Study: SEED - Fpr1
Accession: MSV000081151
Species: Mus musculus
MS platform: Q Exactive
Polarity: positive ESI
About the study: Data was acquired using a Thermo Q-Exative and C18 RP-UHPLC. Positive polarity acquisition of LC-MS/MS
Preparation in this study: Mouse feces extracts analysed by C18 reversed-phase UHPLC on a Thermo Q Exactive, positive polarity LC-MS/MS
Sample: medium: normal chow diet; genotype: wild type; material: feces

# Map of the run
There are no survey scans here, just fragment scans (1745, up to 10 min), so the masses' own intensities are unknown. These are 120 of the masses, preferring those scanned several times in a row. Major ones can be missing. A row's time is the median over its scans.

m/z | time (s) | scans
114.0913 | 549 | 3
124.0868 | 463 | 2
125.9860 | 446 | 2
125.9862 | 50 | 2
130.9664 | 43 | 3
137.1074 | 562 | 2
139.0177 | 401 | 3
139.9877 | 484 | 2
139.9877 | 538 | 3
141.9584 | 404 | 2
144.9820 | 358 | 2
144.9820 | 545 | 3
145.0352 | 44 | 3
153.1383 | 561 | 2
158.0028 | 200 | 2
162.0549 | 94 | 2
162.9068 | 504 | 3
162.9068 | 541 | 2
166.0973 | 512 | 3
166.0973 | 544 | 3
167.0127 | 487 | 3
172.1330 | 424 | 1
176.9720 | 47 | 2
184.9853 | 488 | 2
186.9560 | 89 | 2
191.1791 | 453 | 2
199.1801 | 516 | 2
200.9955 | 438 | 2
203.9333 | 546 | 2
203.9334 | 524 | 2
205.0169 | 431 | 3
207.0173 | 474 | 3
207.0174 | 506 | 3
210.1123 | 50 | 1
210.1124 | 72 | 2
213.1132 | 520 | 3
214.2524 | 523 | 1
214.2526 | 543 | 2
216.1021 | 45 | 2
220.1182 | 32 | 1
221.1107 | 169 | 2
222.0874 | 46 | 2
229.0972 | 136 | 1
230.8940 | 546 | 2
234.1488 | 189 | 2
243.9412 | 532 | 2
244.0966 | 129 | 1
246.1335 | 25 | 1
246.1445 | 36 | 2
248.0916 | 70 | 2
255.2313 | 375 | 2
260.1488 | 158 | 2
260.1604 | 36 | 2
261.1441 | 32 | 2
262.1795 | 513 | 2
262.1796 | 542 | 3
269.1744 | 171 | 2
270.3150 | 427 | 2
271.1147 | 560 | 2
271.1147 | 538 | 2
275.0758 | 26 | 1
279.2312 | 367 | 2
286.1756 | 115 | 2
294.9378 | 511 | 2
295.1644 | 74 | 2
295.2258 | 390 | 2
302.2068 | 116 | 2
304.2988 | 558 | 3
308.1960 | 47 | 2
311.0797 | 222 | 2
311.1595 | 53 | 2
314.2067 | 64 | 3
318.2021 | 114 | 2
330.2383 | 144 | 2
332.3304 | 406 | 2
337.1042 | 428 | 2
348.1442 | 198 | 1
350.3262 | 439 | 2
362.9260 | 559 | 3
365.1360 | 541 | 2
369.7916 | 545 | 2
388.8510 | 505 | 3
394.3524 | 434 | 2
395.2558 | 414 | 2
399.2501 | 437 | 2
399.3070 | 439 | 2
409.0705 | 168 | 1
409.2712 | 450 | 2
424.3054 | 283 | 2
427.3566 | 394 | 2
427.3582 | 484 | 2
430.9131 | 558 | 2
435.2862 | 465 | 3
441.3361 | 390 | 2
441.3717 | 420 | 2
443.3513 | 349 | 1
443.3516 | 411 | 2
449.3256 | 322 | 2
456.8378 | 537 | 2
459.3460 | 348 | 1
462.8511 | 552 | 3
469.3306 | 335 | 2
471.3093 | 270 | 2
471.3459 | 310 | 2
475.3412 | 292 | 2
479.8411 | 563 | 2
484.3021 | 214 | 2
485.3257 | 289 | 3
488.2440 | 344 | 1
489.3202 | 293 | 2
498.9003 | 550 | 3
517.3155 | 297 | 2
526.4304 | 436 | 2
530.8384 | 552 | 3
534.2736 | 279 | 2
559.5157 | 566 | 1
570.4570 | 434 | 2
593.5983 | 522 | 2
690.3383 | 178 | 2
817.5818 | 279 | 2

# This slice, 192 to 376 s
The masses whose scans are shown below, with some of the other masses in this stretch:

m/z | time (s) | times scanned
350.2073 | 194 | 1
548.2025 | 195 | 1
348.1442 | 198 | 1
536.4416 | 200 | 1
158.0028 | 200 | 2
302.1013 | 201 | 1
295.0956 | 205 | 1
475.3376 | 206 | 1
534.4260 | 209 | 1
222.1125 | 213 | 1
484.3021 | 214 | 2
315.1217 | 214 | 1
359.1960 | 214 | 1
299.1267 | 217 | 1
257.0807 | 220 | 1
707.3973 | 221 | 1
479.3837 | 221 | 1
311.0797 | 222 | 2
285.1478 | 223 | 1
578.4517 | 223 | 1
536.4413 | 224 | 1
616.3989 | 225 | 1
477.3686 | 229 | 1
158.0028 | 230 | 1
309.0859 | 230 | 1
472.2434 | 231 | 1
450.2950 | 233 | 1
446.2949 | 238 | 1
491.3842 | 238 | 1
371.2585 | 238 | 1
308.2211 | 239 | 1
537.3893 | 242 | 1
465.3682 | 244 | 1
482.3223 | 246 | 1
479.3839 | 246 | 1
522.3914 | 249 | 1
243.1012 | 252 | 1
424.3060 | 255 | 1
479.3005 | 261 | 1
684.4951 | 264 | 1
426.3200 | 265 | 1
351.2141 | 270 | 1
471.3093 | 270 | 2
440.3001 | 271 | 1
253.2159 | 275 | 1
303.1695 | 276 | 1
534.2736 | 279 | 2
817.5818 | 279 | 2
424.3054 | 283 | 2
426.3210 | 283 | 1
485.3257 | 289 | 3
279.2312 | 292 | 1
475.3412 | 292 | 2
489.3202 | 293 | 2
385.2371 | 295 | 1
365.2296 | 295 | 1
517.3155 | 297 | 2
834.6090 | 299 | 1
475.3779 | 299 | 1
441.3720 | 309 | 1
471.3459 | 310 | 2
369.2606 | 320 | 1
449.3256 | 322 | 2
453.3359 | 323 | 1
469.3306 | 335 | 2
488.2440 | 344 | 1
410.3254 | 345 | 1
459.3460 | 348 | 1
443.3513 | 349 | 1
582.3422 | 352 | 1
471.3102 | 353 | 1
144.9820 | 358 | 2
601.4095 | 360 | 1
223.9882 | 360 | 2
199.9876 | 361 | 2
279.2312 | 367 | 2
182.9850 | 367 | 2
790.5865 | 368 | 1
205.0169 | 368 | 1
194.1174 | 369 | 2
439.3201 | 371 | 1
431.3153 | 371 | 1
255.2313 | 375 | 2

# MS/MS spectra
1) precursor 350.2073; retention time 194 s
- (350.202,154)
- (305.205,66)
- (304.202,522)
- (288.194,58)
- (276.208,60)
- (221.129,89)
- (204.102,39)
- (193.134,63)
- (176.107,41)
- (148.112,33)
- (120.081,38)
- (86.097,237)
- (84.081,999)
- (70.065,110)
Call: Best ion formula, uncertain: C18H28N3O4+.
Annotated peaks: m/z 304.202 C17H26N3O2+ | m/z 221.129 C12H17N2O2+ | m/z 193.134 C11H17N2O+ | m/z 176.107 C11H14NO+ | m/z 86.097 C5H12N+ | m/z 84.081 C5H10N+ | m/z 70.065 C4H8N+

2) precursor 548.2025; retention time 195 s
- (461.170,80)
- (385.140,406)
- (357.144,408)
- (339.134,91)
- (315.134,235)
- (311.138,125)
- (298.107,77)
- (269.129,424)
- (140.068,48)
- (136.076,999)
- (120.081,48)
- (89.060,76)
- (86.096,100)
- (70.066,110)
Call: Likely formula C29H29N3O8 ([M+H]+, ion C29H30N3O8+). Class: Carboxylic acids and derivatives.
Annotated peaks: m/z 461.170 C26H25N2O6+ | m/z 385.140 C20H21N2O6+ | m/z 357.144 C19H21N2O5+ | m/z 339.134 C19H19N2O4+ | m/z 315.134 C17H19N2O4+ | m/z 311.138 C18H19N2O3+ | m/z 298.107 C17H16NO4+ | m/z 269.129 C16H17N2O2+ | m/z 136.076 C8H10NO+ | m/z 120.081 C8H10N+ | m/z 86.096 C5H12N+ | m/z 70.066 C4H8N+
Structure candidates for C29H29N3O8 [M+H]+, most likely first: CC(=O)NC1Cc2ccc(cc2)Oc2cc(ccc2O)CC(C(=O)O)N=C(O)C(Cc2ccc(O)cc2)N=C1O (18%) | CC(=O)NC1Cc2cccc(c2)Oc2cc(ccc2O)CC(C(=O)O)NC(=O)C(Cc2ccc(O)cc2)NC1=O (15%) | other (67%)

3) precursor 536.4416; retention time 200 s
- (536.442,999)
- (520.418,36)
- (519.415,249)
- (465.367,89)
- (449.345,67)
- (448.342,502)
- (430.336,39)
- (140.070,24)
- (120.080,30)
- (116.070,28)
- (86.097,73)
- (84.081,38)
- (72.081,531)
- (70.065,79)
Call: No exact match. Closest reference: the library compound, CC(CCC(=O)NCCCNCCCCN)C1CCC2C3C(O)CC4CC(O)CCC4(C)C3CCC12C ([M+H]+ 520.4473), shifted by +15.9949 (+O). Ion C31H58N3O4+, neutral C31H57N3O4. The scaffold is a hypothesis.
Annotated peaks: m/z 536.442 precursor | m/z 519.415 C31H55N2O4+ | m/z 448.342 C27H46NO4+ | m/z 84.081 C5H10N+ | m/z 72.081 C4H10N+

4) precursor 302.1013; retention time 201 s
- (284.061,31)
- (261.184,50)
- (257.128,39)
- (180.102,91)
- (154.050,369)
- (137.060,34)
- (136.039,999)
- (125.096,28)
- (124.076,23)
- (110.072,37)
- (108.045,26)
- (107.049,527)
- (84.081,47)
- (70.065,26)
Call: Likely formula C16H15NO5 ([M+H]+, ion C16H16NO5+). Class: Benzene and substituted derivatives.
Annotated peaks: m/z 154.050 C7H8NO3+ | m/z 136.039 C7H6NO2+ | m/z 107.049 C7H7O+ | m/z 84.081 C5H10N+

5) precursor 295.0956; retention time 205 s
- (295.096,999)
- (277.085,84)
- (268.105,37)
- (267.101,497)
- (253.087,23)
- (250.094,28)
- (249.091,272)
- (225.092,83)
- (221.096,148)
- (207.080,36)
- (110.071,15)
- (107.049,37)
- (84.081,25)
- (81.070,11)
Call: Composition C18H15O4+; not identified further.
Annotated peaks: m/z 295.096 precursor | m/z 277.085 C18H13O3+ | m/z 267.101 C17H15O3+ | m/z 253.087 C16H13O3+ | m/z 249.091 C17H13O2+ | m/z 225.092 C15H13O2+ | m/z 221.096 C16H13O+ | m/z 207.080 C15H11O+ | m/z 107.049 C7H7O+

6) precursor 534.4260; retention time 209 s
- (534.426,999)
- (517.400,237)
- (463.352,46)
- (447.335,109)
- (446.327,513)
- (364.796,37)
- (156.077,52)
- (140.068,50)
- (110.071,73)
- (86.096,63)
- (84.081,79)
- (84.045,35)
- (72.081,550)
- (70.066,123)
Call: Composition C31H56N3O4+; not identified further. Class: Steroids and steroid derivatives.
Annotated peaks: m/z 534.426 precursor | m/z 517.400 C31H53N2O4+ | m/z 463.352 C27H47N2O4+ | m/z 447.335 C27H45NO4+• | m/z 446.327 C27H44NO4+ | m/z 156.077 C6H10N3O2+ | m/z 110.071 C5H8N3+ | m/z 86.096 C5H12N+ | m/z 84.081 C5H10N+ | m/z 84.045 C4H6NO+ | m/z 72.081 C4H10N+ | m/z 70.066 C4H8N+

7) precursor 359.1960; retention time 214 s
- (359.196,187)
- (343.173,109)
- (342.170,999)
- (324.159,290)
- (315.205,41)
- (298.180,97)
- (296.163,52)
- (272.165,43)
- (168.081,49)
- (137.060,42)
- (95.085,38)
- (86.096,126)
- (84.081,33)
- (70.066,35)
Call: Composition C20H27N2O4+; not identified further.
Annotated peaks: m/z 359.196 precursor | m/z 342.170 C20H24NO4+ | m/z 324.159 C20H22NO3+ | m/z 298.180 C19H24NO2+ | m/z 296.163 C19H22NO2+ | m/z 272.165 C17H22NO2+ | m/z 168.081 C12H10N+ | m/z 137.060 C8H9O2+ | m/z 86.096 C5H12N+

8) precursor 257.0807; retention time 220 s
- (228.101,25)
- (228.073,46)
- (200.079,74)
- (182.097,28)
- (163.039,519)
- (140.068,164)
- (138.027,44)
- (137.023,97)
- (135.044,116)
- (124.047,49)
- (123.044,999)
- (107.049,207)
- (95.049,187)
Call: C15H12O4, [M+H]+: Dihydrodaidzein or an isomer (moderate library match). O=C1c2ccc(O)cc2OCC1c1ccc(O)cc1. Belongs to Isoflavonoids.
Annotated peaks: m/z 163.039 C9H7O3+ | m/z 137.023 C7H5O3+ | m/z 135.044 C8H7O2+ | m/z 123.044 C7H7O2+ | m/z 107.049 C7H7O+ | m/z 95.049 C6H7O+

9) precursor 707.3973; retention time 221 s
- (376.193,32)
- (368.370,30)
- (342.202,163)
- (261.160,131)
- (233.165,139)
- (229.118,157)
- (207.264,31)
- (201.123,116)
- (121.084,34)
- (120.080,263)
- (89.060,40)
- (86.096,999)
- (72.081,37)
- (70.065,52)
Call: Composition C34H55N6O10+; not identified further. Class: Carboxylic acids and derivatives.
Annotated peaks: m/z 342.202 C16H28N3O5+ | m/z 261.160 C15H21N2O2+ | m/z 233.165 C14H21N2O+ | m/z 229.118 C10H17N2O4+ | m/z 201.123 C9H17N2O3+ | m/z 120.080 C8H10N+ | m/z 86.096 C5H12N+ | m/z 70.065 C4H8N+

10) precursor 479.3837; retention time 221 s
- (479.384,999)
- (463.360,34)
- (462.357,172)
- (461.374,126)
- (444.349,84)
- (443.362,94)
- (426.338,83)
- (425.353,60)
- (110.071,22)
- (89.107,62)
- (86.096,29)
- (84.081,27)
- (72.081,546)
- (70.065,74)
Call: Composition C28H51N2O4+; not identified further. Class: Steroids and steroid derivatives.
Annotated peaks: m/z 479.384 precursor | m/z 462.357 C28H48NO4+ | m/z 461.374 C28H49N2O3+ | m/z 444.349 C28H46NO3+ | m/z 443.362 C28H47N2O2+ | m/z 426.338 C28H44NO2+ | m/z 425.353 C28H45N2O+ | m/z 89.107 C4H13N2+ | m/z 86.096 C5H12N+ | m/z 84.081 C5H10N+ | m/z 72.081 C4H10N+ | m/z 70.065 C4H8N+

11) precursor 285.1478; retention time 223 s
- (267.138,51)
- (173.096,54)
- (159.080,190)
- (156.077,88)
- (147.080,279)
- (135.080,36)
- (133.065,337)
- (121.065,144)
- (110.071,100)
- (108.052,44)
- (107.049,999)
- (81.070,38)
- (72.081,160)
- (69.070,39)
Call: Composition C18H21O3+; not identified further.
Annotated peaks: m/z 267.138 C18H19O2+ | m/z 173.096 C12H13O+ | m/z 159.080 C11H11O+ | m/z 147.080 C10H11O+ | m/z 133.065 C9H9O+ | m/z 121.065 C8H9O+ | m/z 107.049 C7H7O+

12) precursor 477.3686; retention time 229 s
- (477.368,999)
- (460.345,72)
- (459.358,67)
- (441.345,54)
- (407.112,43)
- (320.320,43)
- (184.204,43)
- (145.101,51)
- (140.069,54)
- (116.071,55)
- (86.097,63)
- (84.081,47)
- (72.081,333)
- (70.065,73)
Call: Composition C28H49N2O4+; not identified further.
Annotated peaks: m/z 477.368 precursor | m/z 460.345 C28H46NO4+ | m/z 459.358 C28H47N2O3+ | m/z 441.345 C28H45N2O2+ | m/z 145.101 C11H13+ | m/z 116.071 C5H10NO2+ | m/z 86.097 C5H12N+ | m/z 84.081 C5H10N+ | m/z 72.081 C4H10N+ | m/z 70.065 C4H8N+

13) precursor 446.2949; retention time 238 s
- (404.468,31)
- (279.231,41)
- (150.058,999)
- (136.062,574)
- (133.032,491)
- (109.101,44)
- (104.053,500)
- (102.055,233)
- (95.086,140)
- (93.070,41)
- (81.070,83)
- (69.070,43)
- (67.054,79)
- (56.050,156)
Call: Likely formula C23H43NO5S ([M+H]+, ion C23H44NO5S+). Class: Carboxylic acids and derivatives.
Annotated peaks: m/z 279.231 C18H31O2+ | m/z 150.058 C5H12NO2S+ | m/z 133.032 C5H9O2S+ | m/z 109.101 C8H13+ | m/z 104.053 C4H10NS+ | m/z 102.055 C4H8NO2+ | m/z 95.086 C7H11+ | m/z 93.070 C7H9+ | m/z 81.070 C6H9+ | m/z 69.070 C5H9+ | m/z 67.054 C5H7+ | m/z 56.050 C3H6N+

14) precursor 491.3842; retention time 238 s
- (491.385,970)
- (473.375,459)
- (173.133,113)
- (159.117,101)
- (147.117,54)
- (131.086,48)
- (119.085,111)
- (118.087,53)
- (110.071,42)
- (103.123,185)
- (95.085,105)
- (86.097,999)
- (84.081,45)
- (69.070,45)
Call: Likely formula C29H50N2O4 ([M+H]+, ion C29H51N2O4+). Class: Steroids and steroid derivatives.
Annotated peaks: m/z 491.385 precursor | m/z 473.375 C29H49N2O3+ | m/z 173.133 C13H17+ | m/z 159.117 C12H15+ | m/z 147.117 C11H15+ | m/z 131.086 C10H11+ | m/z 119.085 C9H11+ | m/z 118.087 C5H12NO2+ | m/z 103.123 C5H15N2+ | m/z 95.085 C7H11+ | m/z 86.097 C5H12N+ | m/z 84.081 C5H10N+ | m/z 69.070 C5H9+
Structure candidates for C29H50N2O4 [M+H]+, most likely first: CC(CCC(=O)NCCCCCN)C1CCC2C3C(O)CC4CC(O)CCC4(C)C3CC(=O)C12C (in silico) (11%) | CC(CCC(=O)NCCCCCN)C1CCC2C3C(=O)C(O)C4CC(O)CCC4(C)C3CCC12C (in silico) (4%) | other (85%)

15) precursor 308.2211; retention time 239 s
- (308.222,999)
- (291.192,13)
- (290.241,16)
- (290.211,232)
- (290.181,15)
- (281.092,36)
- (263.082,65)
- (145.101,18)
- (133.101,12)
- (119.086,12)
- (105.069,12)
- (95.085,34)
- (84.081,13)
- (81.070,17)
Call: Composition C18H30NO3+; not identified further.
Annotated peaks: m/z 308.222 precursor | m/z 290.211 C18H28NO2+ | m/z 145.101 C11H13+ | m/z 133.101 C10H13+ | m/z 119.086 C9H11+ | m/z 105.069 C8H9+ | m/z 95.085 C7H11+ | m/z 84.081 C5H10N+ | m/z 81.070 C6H9+

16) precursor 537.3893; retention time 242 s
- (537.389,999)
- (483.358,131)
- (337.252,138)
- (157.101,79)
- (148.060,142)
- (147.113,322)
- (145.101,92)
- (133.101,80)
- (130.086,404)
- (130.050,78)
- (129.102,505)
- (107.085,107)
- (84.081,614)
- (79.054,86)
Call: Formula C30H52N2O6, ion [M+H]+. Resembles Lys-CA (OC1CCC2(C)C(C1)CC(O)C1C2CC(O)C2(C)C(C(C)CCC(=O)NC(CCCCN)C(=O)O)CCC12) but not peak for peak; possibly an isomer. The isomer Lys-bMCA (CC(CCC(=O)NC(CCCCN)C(=O)O)C1CCC2C3C(O)C(O)C4CC(O)CCC4(C)C3CCC12C) fits about as well.
Annotated peaks: m/z 537.389 precursor | m/z 483.358 C30H47N2O3+ | m/z 157.101 C12H13+ | m/z 147.113 C6H15N2O2+ | m/z 145.101 C11H13+ | m/z 133.101 C10H13+ | m/z 130.086 C6H12NO2+ | m/z 129.102 C6H13N2O+ | m/z 107.085 C8H11+ | m/z 84.081 C5H10N+

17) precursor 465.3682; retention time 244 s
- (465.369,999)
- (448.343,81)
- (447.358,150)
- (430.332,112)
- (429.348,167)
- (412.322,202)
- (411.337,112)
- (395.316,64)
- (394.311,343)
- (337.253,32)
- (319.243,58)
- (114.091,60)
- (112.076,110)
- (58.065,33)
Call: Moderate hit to 1,3-diaminopropane-CA, CC(CCC(=O)NCCCN)C1CCC2C3C(O)CC4CC(O)CCC4(C)C3CC(O)C12C; C27H48N2O4 as [M+H]+. The formula is firmer than the structure.
Annotated peaks: m/z 465.369 precursor | m/z 448.343 C27H46NO4+ | m/z 430.332 C27H44NO3+ | m/z 412.322 C27H42NO2+ | m/z 411.337 C27H43N2O+ | m/z 394.311 C27H40NO+ | m/z 337.253 C24H33O+ | m/z 319.243 C24H31+ | m/z 114.091 C6H12NO+ | m/z 112.076 C6H10NO+ | m/z 58.065 C3H8N+

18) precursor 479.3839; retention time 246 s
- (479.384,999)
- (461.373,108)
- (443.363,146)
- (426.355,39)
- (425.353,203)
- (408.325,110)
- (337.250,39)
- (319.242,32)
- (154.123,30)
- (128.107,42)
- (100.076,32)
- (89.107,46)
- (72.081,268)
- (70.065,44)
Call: Level 3: C28H50N2O4 | [M+H]+ | Putrescine-CA or isomer | C12CC(O)CCC1(C)C1CC(O)C3(C)C(C(C)CCC(=O)NCCCCN)CCC3C1C(O)C2.
Annotated peaks: m/z 479.384 precursor | m/z 461.373 C28H49N2O3+ | m/z 443.363 C28H47N2O2+ | m/z 425.353 C28H45N2O+ | m/z 408.325 C28H42NO+ | m/z 337.250 C19H33N2O3+ | m/z 154.123 C9H16NO+ | m/z 128.107 C7H14NO+ | m/z 100.076 C5H10NO+ | m/z 89.107 C4H13N2+ | m/z 72.081 C4H10N+

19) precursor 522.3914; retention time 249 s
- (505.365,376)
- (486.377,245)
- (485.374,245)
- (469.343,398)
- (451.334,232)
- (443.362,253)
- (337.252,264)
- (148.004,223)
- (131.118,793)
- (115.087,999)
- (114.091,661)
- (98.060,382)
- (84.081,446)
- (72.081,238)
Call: Likely formula C29H51N3O5 ([M+H]+, ion C29H52N3O5+). Class: Steroids and steroid derivatives.
Annotated peaks: m/z 505.365 C29H49N2O5+ | m/z 469.343 C29H45N2O3+ | m/z 451.334 C29H43N2O2+ | m/z 443.362 C28H47N2O2+ | m/z 131.118 C6H15N2O+ | m/z 115.087 C5H11N2O+ | m/z 114.091 C6H12NO+ | m/z 98.060 C5H8NO+ | m/z 84.081 C5H10N+ | m/z 72.081 C4H10N+
Structure candidates, most likely first: CC(CCC(=O)NCCCCNC(N)=O)C1CCC2C3C(O)C(O)C4CC(O)CCC4(C)C3CCC12C as [M+H]+ (43%) | C=CC(=O)NCCNC(=O)CCC(C)C1CCC2C3C(O)CC4CC(O)CCC4(C)C3CC(O)C12C as [M+NH4]+ (4%) | other (53%)

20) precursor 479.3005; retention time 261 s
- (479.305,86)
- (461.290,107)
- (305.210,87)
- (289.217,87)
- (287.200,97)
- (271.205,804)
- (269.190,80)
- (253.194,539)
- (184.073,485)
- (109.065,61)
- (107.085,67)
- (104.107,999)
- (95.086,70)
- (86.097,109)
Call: Mass differences fit H2O to 461.290. Small ions: 109.065 C7H9O+, 107.085 C8H11+, 104.107 C5H14NO+, 95.086 C7H11+, 86.097 C5H12N+. Commonly read as 104.107 (choline), though other structures fit. Candidate ion formulas, none certain: C28H39N4O3+, score 0.22.

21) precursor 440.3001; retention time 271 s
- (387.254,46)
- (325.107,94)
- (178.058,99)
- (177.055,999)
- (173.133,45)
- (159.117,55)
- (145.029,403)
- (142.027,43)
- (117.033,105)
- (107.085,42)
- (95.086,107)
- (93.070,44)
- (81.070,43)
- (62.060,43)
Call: Best ion formula, uncertain: C24H42NO6+.
Annotated peaks: m/z 387.254 C24H35O4+ | m/z 177.055 C10H9O3+ | m/z 173.133 C13H17+ | m/z 159.117 C12H15+ | m/z 145.029 C9H5O2+ | m/z 117.033 C8H5O+ | m/z 107.085 C8H11+ | m/z 95.086 C7H11+ | m/z 93.070 C7H9+ | m/z 81.070 C6H9+

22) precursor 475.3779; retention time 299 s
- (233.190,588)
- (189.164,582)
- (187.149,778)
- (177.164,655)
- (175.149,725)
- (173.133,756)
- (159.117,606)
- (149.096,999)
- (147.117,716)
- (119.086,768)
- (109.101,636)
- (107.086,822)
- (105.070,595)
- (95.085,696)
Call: [M+H]+ of C30H50O4; probably Soyasapogenol A, CC1(C)CC2C3=CCC4C5(C)CCC(O)C(C)(CO)C5CCC4(C)C3(C)CCC2(C)C(O)C1O or a near isomer. Class: Prenol lipids.
Annotated peaks: m/z 233.190 C16H25O+ | m/z 189.164 C14H21+ | m/z 187.149 C14H19+ | m/z 177.164 C13H21+ | m/z 175.149 C13H19+ | m/z 173.133 C13H17+ | m/z 159.117 C12H15+ | m/z 149.096 C10H13O+ | m/z 147.117 C11H15+ | m/z 119.086 C9H11+ | m/z 109.101 C8H13+ | m/z 107.086 C8H11+ | m/z 105.070 C8H9+ | m/z 95.085 C7H11+
Structure candidates for C30H50O4 [M+H]+, most likely first: Soyasapogenol A, CC1(C)CC2C3=CCC4C5(C)CCC(O)C(C)(CO)C5CCC4(C)C3(C)CCC2(C)C(O)C1O (32%) | 23-Hydroxylongispinogenin, CC1(C)CCC2(CO)C(O)CC3(C)C(=CCC4C5(C)CCC(O)C(C)(CO)C5CCC43C)C2C1 (4%) | Myrotheol B, CC(C)C1CC(O)C2C1(C)CCC1(C)C3C(=CCC21C)C1(CO)CCC(O)C(C)(C)C1CC3O (3%) | other (61%)

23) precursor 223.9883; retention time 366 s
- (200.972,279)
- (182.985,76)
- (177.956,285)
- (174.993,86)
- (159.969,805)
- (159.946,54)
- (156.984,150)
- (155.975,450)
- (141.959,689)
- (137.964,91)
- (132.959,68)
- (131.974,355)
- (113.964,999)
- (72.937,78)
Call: Likely inorganic or metal-containing ion.

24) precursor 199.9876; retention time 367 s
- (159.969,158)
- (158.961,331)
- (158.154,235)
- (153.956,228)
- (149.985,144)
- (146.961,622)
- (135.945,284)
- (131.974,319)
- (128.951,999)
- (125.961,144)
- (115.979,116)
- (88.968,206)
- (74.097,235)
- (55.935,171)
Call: Likely inorganic or metal-containing ion.

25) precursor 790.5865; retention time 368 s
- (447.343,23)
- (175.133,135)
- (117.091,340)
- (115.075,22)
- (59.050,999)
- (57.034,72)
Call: Likely CC(O)COC(C)COC(C)COC(C)COC(C)COC(C)COC(C)COC(C)COC(C)COC(C)COC(C)COC(C)COC(C)CO (C39H80O14, [M+NH4]+). Class: Organooxygen compounds.
Annotated peaks: m/z 175.133 C9H19O3+ | m/z 117.091 C6H13O2+ | m/z 59.050 C3H7O+ | m/z 57.034 C3H5O+
Structure candidates for C39H80O14 [M+NH4]+, most likely first: CC(O)COC(C)COC(C)COC(C)COC(C)COC(C)COC(C)COC(C)COC(C)COC(C)COC(C)COC(C)COC(C)CO (77%) | other (23%)

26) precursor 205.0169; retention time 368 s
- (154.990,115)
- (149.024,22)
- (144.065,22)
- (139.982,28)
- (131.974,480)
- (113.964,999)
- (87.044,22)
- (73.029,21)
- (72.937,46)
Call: Likely inorganic or metal-containing ion.

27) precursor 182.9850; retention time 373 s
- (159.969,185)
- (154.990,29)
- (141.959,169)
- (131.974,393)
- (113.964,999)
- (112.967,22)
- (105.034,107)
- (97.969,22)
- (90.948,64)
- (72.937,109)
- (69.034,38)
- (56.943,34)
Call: Likely inorganic or metal-containing ion.

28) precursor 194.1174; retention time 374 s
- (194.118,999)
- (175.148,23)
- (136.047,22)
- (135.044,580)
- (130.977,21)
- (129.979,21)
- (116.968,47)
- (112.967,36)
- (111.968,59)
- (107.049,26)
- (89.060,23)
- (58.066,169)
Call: [M]+ of C11H16NO2; best candidate, uncertain: (4-carboxyphenyl)methyl-trimethylazanium, C[N+](C)(C)Cc1ccc(C(=O)O)cc1.
Annotated peaks: m/z 194.118 precursor | m/z 135.044 C8H7O2+ | m/z 107.049 C7H7O+ | m/z 58.066 C3H8N+
Structure candidates for C11H16NO2 [M]+, most likely first: (4-carboxyphenyl)methyl-trimethylazanium, C[N+](C)(C)Cc1ccc(C(=O)O)cc1 (57%) | (3-carboxyphenyl)methyl-trimethylazanium, C[N+](C)(C)Cc1cccc(C(=O)O)c1 (6%) | other (37%)

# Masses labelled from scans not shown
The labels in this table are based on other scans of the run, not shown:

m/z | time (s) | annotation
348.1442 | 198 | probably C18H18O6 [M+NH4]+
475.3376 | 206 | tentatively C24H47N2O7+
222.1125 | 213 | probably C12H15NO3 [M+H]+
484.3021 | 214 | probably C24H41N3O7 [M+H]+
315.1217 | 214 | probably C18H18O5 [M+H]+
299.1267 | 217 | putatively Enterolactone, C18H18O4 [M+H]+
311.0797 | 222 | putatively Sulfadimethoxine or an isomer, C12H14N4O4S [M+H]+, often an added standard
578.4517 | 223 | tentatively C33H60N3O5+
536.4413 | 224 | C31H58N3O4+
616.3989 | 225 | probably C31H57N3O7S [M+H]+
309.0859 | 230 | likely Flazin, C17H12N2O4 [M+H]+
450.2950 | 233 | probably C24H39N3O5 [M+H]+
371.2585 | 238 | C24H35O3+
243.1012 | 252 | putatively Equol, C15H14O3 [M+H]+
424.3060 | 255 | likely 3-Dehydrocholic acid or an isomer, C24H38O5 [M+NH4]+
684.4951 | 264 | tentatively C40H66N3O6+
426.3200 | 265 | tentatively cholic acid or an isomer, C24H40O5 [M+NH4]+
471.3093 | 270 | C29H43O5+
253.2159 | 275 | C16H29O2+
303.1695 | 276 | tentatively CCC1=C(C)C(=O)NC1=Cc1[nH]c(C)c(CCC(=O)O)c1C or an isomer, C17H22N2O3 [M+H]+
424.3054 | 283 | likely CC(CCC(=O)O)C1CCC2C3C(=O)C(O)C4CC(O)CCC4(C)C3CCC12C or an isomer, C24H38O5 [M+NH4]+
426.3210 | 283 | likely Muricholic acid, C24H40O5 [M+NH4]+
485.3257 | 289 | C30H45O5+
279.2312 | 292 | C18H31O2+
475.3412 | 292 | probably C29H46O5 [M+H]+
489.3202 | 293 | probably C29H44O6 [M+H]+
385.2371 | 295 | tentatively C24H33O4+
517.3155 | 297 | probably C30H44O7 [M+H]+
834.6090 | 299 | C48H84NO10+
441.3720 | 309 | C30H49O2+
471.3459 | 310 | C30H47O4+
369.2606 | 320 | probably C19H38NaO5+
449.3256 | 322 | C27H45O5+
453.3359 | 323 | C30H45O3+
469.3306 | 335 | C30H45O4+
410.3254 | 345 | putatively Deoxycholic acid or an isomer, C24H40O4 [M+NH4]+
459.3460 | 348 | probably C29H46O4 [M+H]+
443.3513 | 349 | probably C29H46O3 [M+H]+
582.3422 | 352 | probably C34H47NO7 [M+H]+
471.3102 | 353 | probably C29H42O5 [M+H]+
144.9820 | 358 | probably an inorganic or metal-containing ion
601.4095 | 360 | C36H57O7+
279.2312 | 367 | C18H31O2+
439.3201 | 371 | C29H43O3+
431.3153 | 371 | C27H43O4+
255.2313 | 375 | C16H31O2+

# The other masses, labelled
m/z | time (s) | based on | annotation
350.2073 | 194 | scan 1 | tentatively C18H28N3O4+
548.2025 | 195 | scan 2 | probably C29H29N3O8 [M+H]+
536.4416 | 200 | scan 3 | probably C31H57N3O4 [M+H]+
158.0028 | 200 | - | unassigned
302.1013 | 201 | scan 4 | probably C16H15NO5 [M+H]+
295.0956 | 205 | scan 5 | C18H15O4+
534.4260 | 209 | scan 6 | C31H56N3O4+
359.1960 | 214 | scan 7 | C20H27N2O4+
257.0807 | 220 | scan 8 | tentatively Dihydrodaidzein or an isomer, C15H12O4 [M+H]+
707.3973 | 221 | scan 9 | C34H55N6O10+
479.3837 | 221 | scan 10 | C28H51N2O4+
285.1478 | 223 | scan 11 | C18H21O3+
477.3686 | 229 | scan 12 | C28H49N2O4+
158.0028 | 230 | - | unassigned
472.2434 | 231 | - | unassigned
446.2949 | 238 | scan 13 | probably C23H43NO5S [M+H]+
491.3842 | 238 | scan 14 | probably C29H50N2O4 [M+H]+
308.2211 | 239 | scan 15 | C18H30NO3+
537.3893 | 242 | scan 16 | tentatively Lys-CA or an isomer, C30H52N2O6 [M+H]+
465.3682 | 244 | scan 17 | tentatively 1,3-diaminopropane-CA or an isomer, C27H48N2O4 [M+H]+
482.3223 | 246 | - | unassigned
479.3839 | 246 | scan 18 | tentatively Putrescine-CA or an isomer, C28H50N2O4 [M+H]+
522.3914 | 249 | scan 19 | probably C29H51N3O5 [M+H]+
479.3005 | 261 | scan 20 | unassigned
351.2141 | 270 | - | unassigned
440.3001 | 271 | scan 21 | tentatively C24H42NO6+
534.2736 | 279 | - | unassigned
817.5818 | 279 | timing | probably [2M+H]+ of the molecule that gives 426.3210 (likely Muricholic acid)
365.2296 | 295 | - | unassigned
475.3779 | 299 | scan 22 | likely Soyasapogenol A or an isomer, C30H50O4 [M+H]+
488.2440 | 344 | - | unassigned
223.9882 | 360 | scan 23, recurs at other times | probably an inorganic or metal-containing ion (perhaps background, or a peak's tail)
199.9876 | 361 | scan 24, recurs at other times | probably an inorganic or metal-containing ion (perhaps background, or a peak's tail)
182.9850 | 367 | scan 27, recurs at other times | probably an inorganic or metal-containing ion (perhaps background, or a peak's tail)
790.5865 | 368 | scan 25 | likely CC(O)COC(C)COC(C)COC(C)COC(C)COC(C)COC(C)COC(C)COC(C)COC(C)COC(C)COC(C)COC(C)CO, C39H80O14 [M+NH4]+, usually a lab contaminant
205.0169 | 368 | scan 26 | probably an inorganic or metal-containing ion
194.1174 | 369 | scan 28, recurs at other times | tentatively (4-carboxyphenyl)methyl-trimethylazanium, C11H16NO2 [M]+, usually a lab contaminant (perhaps background, or a peak's tail)

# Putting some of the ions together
- At 283 s, 2 masses probably come from one molecule, likely Muricholic acid (C24H40O5): 426.3210 [M+NH4]+ and 817.5818 [2M+H]+.